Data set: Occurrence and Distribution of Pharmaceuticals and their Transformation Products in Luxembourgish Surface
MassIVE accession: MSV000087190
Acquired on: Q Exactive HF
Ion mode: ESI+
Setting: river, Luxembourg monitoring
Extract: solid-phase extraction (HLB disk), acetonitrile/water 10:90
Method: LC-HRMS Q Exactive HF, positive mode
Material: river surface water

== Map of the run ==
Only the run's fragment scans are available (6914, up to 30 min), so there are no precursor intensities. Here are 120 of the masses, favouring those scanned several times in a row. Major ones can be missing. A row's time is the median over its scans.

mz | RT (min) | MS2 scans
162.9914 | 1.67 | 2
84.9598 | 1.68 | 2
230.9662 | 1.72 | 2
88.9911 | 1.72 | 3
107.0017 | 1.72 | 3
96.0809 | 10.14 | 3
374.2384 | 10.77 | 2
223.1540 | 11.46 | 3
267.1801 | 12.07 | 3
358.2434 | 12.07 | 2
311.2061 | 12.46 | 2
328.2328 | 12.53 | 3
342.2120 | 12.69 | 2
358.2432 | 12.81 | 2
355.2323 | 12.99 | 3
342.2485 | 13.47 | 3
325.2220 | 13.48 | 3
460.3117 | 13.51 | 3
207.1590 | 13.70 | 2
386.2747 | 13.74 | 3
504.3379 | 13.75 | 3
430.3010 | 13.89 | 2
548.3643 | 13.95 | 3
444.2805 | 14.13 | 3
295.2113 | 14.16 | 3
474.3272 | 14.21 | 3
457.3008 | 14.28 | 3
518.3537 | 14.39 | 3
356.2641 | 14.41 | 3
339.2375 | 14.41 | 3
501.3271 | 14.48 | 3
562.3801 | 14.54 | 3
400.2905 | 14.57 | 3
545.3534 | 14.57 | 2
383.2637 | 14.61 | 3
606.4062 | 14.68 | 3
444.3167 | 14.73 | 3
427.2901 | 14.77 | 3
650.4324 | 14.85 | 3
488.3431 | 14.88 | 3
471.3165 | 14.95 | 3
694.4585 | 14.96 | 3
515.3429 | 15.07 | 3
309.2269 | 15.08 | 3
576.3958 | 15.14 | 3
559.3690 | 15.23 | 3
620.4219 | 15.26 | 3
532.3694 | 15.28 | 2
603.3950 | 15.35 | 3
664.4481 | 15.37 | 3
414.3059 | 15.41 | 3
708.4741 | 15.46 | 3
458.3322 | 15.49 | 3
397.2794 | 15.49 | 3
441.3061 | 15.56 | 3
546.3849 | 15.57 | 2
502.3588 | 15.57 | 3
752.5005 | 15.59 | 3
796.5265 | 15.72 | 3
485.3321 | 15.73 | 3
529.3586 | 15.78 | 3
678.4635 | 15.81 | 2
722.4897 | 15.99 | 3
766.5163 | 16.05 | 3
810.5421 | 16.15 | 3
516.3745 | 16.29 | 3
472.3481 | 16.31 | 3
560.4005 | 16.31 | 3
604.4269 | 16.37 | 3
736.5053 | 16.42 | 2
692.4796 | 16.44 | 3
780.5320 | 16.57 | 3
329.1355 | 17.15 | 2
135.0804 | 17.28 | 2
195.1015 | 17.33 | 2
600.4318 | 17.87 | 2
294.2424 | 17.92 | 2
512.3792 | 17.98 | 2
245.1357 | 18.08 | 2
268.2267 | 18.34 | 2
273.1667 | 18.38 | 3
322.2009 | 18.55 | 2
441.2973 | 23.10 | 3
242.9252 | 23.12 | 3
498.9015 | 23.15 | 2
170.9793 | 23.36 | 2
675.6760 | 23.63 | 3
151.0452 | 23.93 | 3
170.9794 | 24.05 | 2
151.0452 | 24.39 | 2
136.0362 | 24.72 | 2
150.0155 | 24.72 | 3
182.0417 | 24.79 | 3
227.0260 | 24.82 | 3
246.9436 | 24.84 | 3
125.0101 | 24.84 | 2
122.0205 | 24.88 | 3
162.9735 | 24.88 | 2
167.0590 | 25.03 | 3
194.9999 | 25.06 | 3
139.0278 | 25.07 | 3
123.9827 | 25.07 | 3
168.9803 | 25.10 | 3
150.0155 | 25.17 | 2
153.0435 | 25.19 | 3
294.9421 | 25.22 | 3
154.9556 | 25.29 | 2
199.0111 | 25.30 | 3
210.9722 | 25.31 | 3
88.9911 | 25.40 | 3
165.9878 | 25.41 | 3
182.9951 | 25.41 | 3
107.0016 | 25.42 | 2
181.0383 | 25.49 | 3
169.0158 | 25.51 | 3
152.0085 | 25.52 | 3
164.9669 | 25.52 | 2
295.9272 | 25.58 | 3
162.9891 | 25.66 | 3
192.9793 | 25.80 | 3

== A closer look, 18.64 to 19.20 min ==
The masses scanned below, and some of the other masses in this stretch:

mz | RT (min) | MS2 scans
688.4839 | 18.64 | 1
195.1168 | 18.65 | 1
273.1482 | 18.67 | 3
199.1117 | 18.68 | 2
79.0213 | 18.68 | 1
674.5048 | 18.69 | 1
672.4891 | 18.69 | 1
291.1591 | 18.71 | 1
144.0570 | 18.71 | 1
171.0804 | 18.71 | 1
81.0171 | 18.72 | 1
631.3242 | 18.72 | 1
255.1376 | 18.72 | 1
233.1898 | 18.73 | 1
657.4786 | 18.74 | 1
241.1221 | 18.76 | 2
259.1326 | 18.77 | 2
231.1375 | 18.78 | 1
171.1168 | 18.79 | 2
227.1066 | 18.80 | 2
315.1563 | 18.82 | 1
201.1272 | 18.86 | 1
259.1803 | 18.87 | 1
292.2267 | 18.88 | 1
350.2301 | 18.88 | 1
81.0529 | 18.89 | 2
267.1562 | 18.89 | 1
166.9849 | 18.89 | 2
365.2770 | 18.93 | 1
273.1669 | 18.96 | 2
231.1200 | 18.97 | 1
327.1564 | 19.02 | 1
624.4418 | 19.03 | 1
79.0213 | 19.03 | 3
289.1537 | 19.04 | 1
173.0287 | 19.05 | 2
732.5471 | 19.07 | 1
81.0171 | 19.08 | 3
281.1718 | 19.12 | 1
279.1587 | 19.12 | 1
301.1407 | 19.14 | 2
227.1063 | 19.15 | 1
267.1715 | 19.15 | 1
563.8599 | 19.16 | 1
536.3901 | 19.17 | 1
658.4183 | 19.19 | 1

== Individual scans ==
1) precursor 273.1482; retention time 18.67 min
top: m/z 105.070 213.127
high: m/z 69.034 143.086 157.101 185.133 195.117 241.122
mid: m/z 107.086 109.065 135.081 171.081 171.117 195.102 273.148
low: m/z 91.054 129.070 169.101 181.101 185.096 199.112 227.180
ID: Fragment formulas: 241.122 C16H17O2+, 213.127 C15H17O+, 185.133 C14H17+, 157.101 C12H13+, 143.086 C11H11+, 105.070 C8H9+. The ion is C17H21O3+. (p = 0.99)

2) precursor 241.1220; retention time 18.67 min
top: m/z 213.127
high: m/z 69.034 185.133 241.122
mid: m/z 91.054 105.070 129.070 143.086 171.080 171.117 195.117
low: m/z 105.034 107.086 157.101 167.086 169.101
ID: Assigned product ions: 213.127 C15H17O+, 185.133 C14H17+. The ion is C16H17O2+. (p = 1.00)

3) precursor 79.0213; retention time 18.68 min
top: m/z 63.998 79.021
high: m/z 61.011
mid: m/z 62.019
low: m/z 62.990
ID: Mass differences fit H2O to 61.011. [M+H]+ of C2H6OS: Dimethyl sulfoxide, C[S+](C)[O-]. (p = 0.90).
Chance of each structure for C2H6OS [M+H]+:
Dimethyl sulfoxide, C[S+](C)[O-] 0.90
other 0.10

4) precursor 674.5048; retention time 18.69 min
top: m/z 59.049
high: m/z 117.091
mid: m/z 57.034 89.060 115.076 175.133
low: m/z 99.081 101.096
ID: Peaks explained: 117.091 C6H13O2+, 59.049 C3H7O+. Likely PPG (11), CC(O)COC(C)COC(C)COC(C)COC(C)COC(C)COC(C)COC(C)COC(C)COC(C)COC(C)CO (C33H68O12, [M+NH4]+). (p = 0.85). Class: Organooxygen compounds.
Chance of each structure for C33H68O12 [M+NH4]+:
PPG (11), CC(O)COC(C)COC(C)COC(C)COC(C)COC(C)COC(C)COC(C)COC(C)COC(C)COC(C)CO 0.85
other 0.15

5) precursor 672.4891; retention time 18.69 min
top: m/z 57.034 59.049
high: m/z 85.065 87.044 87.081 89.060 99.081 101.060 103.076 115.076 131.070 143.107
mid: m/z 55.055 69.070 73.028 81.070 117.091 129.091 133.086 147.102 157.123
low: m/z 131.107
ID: Fragments: 143.107 C8H15O2+, 85.065 C5H9O+, 59.049 C3H7O+, 57.034 C3H5O+. Likely formula C33H66O12 ([M+NH4]+, ion C33H70NO12+). (p = 0.97) Class: Organooxygen compounds.

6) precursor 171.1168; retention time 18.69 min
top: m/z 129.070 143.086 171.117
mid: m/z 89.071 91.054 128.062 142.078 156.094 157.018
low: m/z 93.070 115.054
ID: The ion is C13H15+. (p = 0.99)

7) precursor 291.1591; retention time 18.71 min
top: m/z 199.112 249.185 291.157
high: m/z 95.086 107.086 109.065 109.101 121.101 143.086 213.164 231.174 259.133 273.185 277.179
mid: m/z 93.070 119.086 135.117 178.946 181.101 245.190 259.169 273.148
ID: Mass differences fit H2O to 273.148, CH4O to 259.133. Low-mass fragments fit 143.086 C11H11+, 121.101 C9H13+, 109.101 C8H13+, 109.065 C7H9O+, 95.086 C7H11+. Formula: undetermined. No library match.

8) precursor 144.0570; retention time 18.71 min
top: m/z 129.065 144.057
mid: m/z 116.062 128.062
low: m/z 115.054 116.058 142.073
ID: Mass differences fit CO to 116.062. Formula: undetermined. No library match.

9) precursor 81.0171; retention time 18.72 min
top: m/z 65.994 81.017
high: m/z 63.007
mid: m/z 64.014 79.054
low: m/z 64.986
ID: Mass differences fit H2O to 63.007. Formula: undetermined. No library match.

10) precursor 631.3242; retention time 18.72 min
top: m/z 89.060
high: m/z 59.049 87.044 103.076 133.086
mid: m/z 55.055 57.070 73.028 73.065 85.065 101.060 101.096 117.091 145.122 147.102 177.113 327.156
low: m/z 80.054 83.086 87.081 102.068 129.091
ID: Low-mass fragments fit 133.086 C6H13O3+, 103.076 C5H11O2+, 89.060 C4H9O2+, 87.044 C4H7O2+, 59.049 C3H7O+. Candidate ion formulas, none certain: C31H52O11P+, score 0.20; C36H48NaO8+, score 0.10. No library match.

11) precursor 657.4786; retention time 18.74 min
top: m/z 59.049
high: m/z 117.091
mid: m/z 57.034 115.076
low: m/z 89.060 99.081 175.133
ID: Comes out with scan 4, and together they fit one molecule, C33H68O12, as [M+NH4]+ there and [M+H]+ here. Fragments: 117.091 C6H13O2+, 115.076 C6H11O2+, 59.049 C3H7O+, 57.034 C3H5O+. [M+H]+ of C33H68O12: PPG (11), CC(O)COC(C)COC(C)COC(C)COC(C)COC(C)COC(C)COC(C)COC(C)COC(C)COC(C)CO. (p = 0.93). Class: Organooxygen compounds.
Chance of each structure for C33H68O12 [M+H]+:
PPG (11), CC(O)COC(C)COC(C)COC(C)COC(C)COC(C)COC(C)COC(C)COC(C)COC(C)COC(C)CO 0.93
other 0.07

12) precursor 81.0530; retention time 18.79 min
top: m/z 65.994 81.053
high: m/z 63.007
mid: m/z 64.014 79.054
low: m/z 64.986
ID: Ion formula probably C5H6N+. The selected precursor is its M+1 isotope peak.

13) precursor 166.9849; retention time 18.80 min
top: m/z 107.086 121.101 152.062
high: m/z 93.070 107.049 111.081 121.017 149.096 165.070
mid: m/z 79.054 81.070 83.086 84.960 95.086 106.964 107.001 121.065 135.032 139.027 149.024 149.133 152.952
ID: Likely inorganic or metal-containing ion. This scan alone may not settle the call. (p = 0.78)

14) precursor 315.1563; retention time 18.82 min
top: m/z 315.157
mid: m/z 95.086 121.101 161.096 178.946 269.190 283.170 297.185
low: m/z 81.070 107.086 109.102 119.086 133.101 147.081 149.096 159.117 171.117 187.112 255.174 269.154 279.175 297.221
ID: Ion formula probably C17H24NaO4+. This scan alone may not settle the call. (p = 0.77)

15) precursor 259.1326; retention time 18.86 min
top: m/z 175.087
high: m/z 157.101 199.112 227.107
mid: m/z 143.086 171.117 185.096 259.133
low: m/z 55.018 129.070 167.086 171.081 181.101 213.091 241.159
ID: Mass differences fit CH4O to 227.107, C2H4O2 to 199.112. Fragments: 227.107 C15H15O2+, 199.112 C14H15O+, 171.117 C13H15+, 157.101 C12H13+. Ion formula probably C16H19O3+.

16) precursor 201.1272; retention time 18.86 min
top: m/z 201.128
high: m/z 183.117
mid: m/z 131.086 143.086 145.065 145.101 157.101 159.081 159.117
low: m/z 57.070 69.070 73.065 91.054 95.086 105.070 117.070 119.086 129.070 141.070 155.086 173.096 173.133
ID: Assigned ions: 183.117 C14H15+, 159.117 C12H15+, 159.081 C11H11O+, 157.101 C12H13+, 143.086 C11H11+, 131.086 C10H11+. The ion is C14H17O+. (p = 0.99)

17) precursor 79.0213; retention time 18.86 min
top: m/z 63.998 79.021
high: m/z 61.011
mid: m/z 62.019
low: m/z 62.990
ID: Mass differences fit H2O to 61.011. [M+H]+ of C2H6OS: Dimethyl sulfoxide, C[S+](C)[O-]. (p = 0.90).
Chance of each structure for C2H6OS [M+H]+:
Dimethyl sulfoxide, C[S+](C)[O-] 0.90
other 0.10

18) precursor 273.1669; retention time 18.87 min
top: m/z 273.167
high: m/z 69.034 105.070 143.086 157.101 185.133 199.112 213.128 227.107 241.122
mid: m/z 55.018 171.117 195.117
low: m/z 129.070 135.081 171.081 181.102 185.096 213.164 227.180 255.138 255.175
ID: Low-mass fragments fit 171.117 C13H15+, 157.101 C12H13+, 143.086 C11H11+, 105.070 C8H9+, 69.034 C4H5O+. Formula: undetermined. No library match.

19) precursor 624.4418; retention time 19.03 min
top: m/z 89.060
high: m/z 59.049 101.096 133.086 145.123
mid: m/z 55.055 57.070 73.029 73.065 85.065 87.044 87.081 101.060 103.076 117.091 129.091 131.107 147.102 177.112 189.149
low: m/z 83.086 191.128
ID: Low-mass fragments fit 145.123 C8H17O2+, 133.086 C6H13O3+, 101.096 C6H13O+, 89.060 C4H9O2+, 59.049 C3H7O+. Formula: undetermined. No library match.

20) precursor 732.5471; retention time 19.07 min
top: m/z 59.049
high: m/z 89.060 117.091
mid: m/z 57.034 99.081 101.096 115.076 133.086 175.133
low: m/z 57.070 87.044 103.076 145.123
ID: Fragments: 117.091 C6H13O2+, 89.060 C4H9O2+, 59.049 C3H7O+, 57.034 C3H5O+. [M+NH4]+ of C36H74O13: PPG (12), CC(O)COC(C)COC(C)COC(C)COC(C)COC(C)COC(C)COC(C)COC(C)COC(C)COC(C)COC(C)CO. (p = 0.92). Class: Organooxygen compounds.
Chance of each structure for C36H74O13 [M+NH4]+:
PPG (12), CC(O)COC(C)COC(C)COC(C)COC(C)COC(C)COC(C)COC(C)COC(C)COC(C)COC(C)COC(C)CO 0.92
other 0.08

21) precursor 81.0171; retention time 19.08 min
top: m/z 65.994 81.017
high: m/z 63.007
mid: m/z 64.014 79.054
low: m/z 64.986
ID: Mass differences fit H2O to 63.007. Formula: undetermined. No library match.

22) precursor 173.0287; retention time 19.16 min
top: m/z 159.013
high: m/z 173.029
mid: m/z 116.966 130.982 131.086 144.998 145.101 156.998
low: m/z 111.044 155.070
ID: Mass differences fit C2H4 to 144.998. Formula: undetermined. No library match.

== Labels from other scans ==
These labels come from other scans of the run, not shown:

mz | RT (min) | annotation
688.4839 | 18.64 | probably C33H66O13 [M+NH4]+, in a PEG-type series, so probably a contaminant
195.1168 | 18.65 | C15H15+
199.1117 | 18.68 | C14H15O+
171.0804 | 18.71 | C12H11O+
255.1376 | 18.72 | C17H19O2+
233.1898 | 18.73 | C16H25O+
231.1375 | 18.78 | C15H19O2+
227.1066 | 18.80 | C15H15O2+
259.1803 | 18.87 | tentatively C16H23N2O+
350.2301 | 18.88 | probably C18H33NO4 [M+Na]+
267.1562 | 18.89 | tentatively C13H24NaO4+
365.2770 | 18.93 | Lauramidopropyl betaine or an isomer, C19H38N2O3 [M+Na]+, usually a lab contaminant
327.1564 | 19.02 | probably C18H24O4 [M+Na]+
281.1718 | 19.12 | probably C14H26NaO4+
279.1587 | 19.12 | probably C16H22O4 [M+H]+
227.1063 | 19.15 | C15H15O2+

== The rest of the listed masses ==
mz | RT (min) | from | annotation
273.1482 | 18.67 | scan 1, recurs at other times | C17H21O3+ (perhaps background, or a peak's tail)
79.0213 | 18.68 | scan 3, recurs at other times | Dimethyl sulfoxide, C2H6OS [M+H]+, usually a lab contaminant (perhaps background, or a peak's tail)
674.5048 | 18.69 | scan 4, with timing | probably [M+NH4]+ of the molecule that gives 657.4786 (PPG (11)), usually a lab contaminant
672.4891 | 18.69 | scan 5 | probably C33H66O12 [M+NH4]+
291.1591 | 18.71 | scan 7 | unlabelled
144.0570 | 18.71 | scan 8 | unlabelled
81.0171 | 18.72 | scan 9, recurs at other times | unlabelled (perhaps background, or a peak's tail)
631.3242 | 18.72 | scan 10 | unlabelled
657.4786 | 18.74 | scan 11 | PPG (11), C33H68O12 [M+H]+, usually a lab contaminant
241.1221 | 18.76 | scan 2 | C16H17O2+
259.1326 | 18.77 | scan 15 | tentatively C16H19O3+
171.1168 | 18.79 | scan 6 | C13H15+
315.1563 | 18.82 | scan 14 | tentatively C17H24NaO4+
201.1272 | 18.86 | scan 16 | C14H17O+
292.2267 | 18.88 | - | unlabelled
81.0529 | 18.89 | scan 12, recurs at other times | perhaps an isotope peak of C5H6N+ (perhaps background, or a peak's tail)
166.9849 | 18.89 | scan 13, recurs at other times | probably an inorganic or metal-containing ion (perhaps background, or a peak's tail)
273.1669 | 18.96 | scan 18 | unlabelled
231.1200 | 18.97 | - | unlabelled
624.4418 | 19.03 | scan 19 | unlabelled
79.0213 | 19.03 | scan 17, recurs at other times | Dimethyl sulfoxide, C2H6OS [M+H]+, usually a lab contaminant (perhaps background, or a peak's tail)
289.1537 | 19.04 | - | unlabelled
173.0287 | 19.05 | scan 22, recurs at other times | unlabelled (perhaps background, or a peak's tail)
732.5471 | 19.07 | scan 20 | PPG (12), C36H74O13 [M+NH4]+, usually a lab contaminant
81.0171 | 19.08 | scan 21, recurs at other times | unlabelled (perhaps background, or a peak's tail)
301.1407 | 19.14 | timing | probably [M+Na]+ of the molecule that gives 279.1587 (C16H22O4)
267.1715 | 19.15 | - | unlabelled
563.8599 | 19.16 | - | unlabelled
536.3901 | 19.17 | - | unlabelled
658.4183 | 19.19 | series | likely a PEG-type polymer or detergent, one of a series with steps of C2H4O

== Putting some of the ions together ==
- At 18.74 min, 2 masses probably come from one molecule, PPG (11) (C33H68O12), usually a lab contaminant: 657.4786 [M+H]+ and 674.5048 [M+NH4]+.
- At 19.12 min, 2 masses probably come from one molecule, C16H22O4: 279.1587 [M+H]+ and 301.1407 [M+Na]+.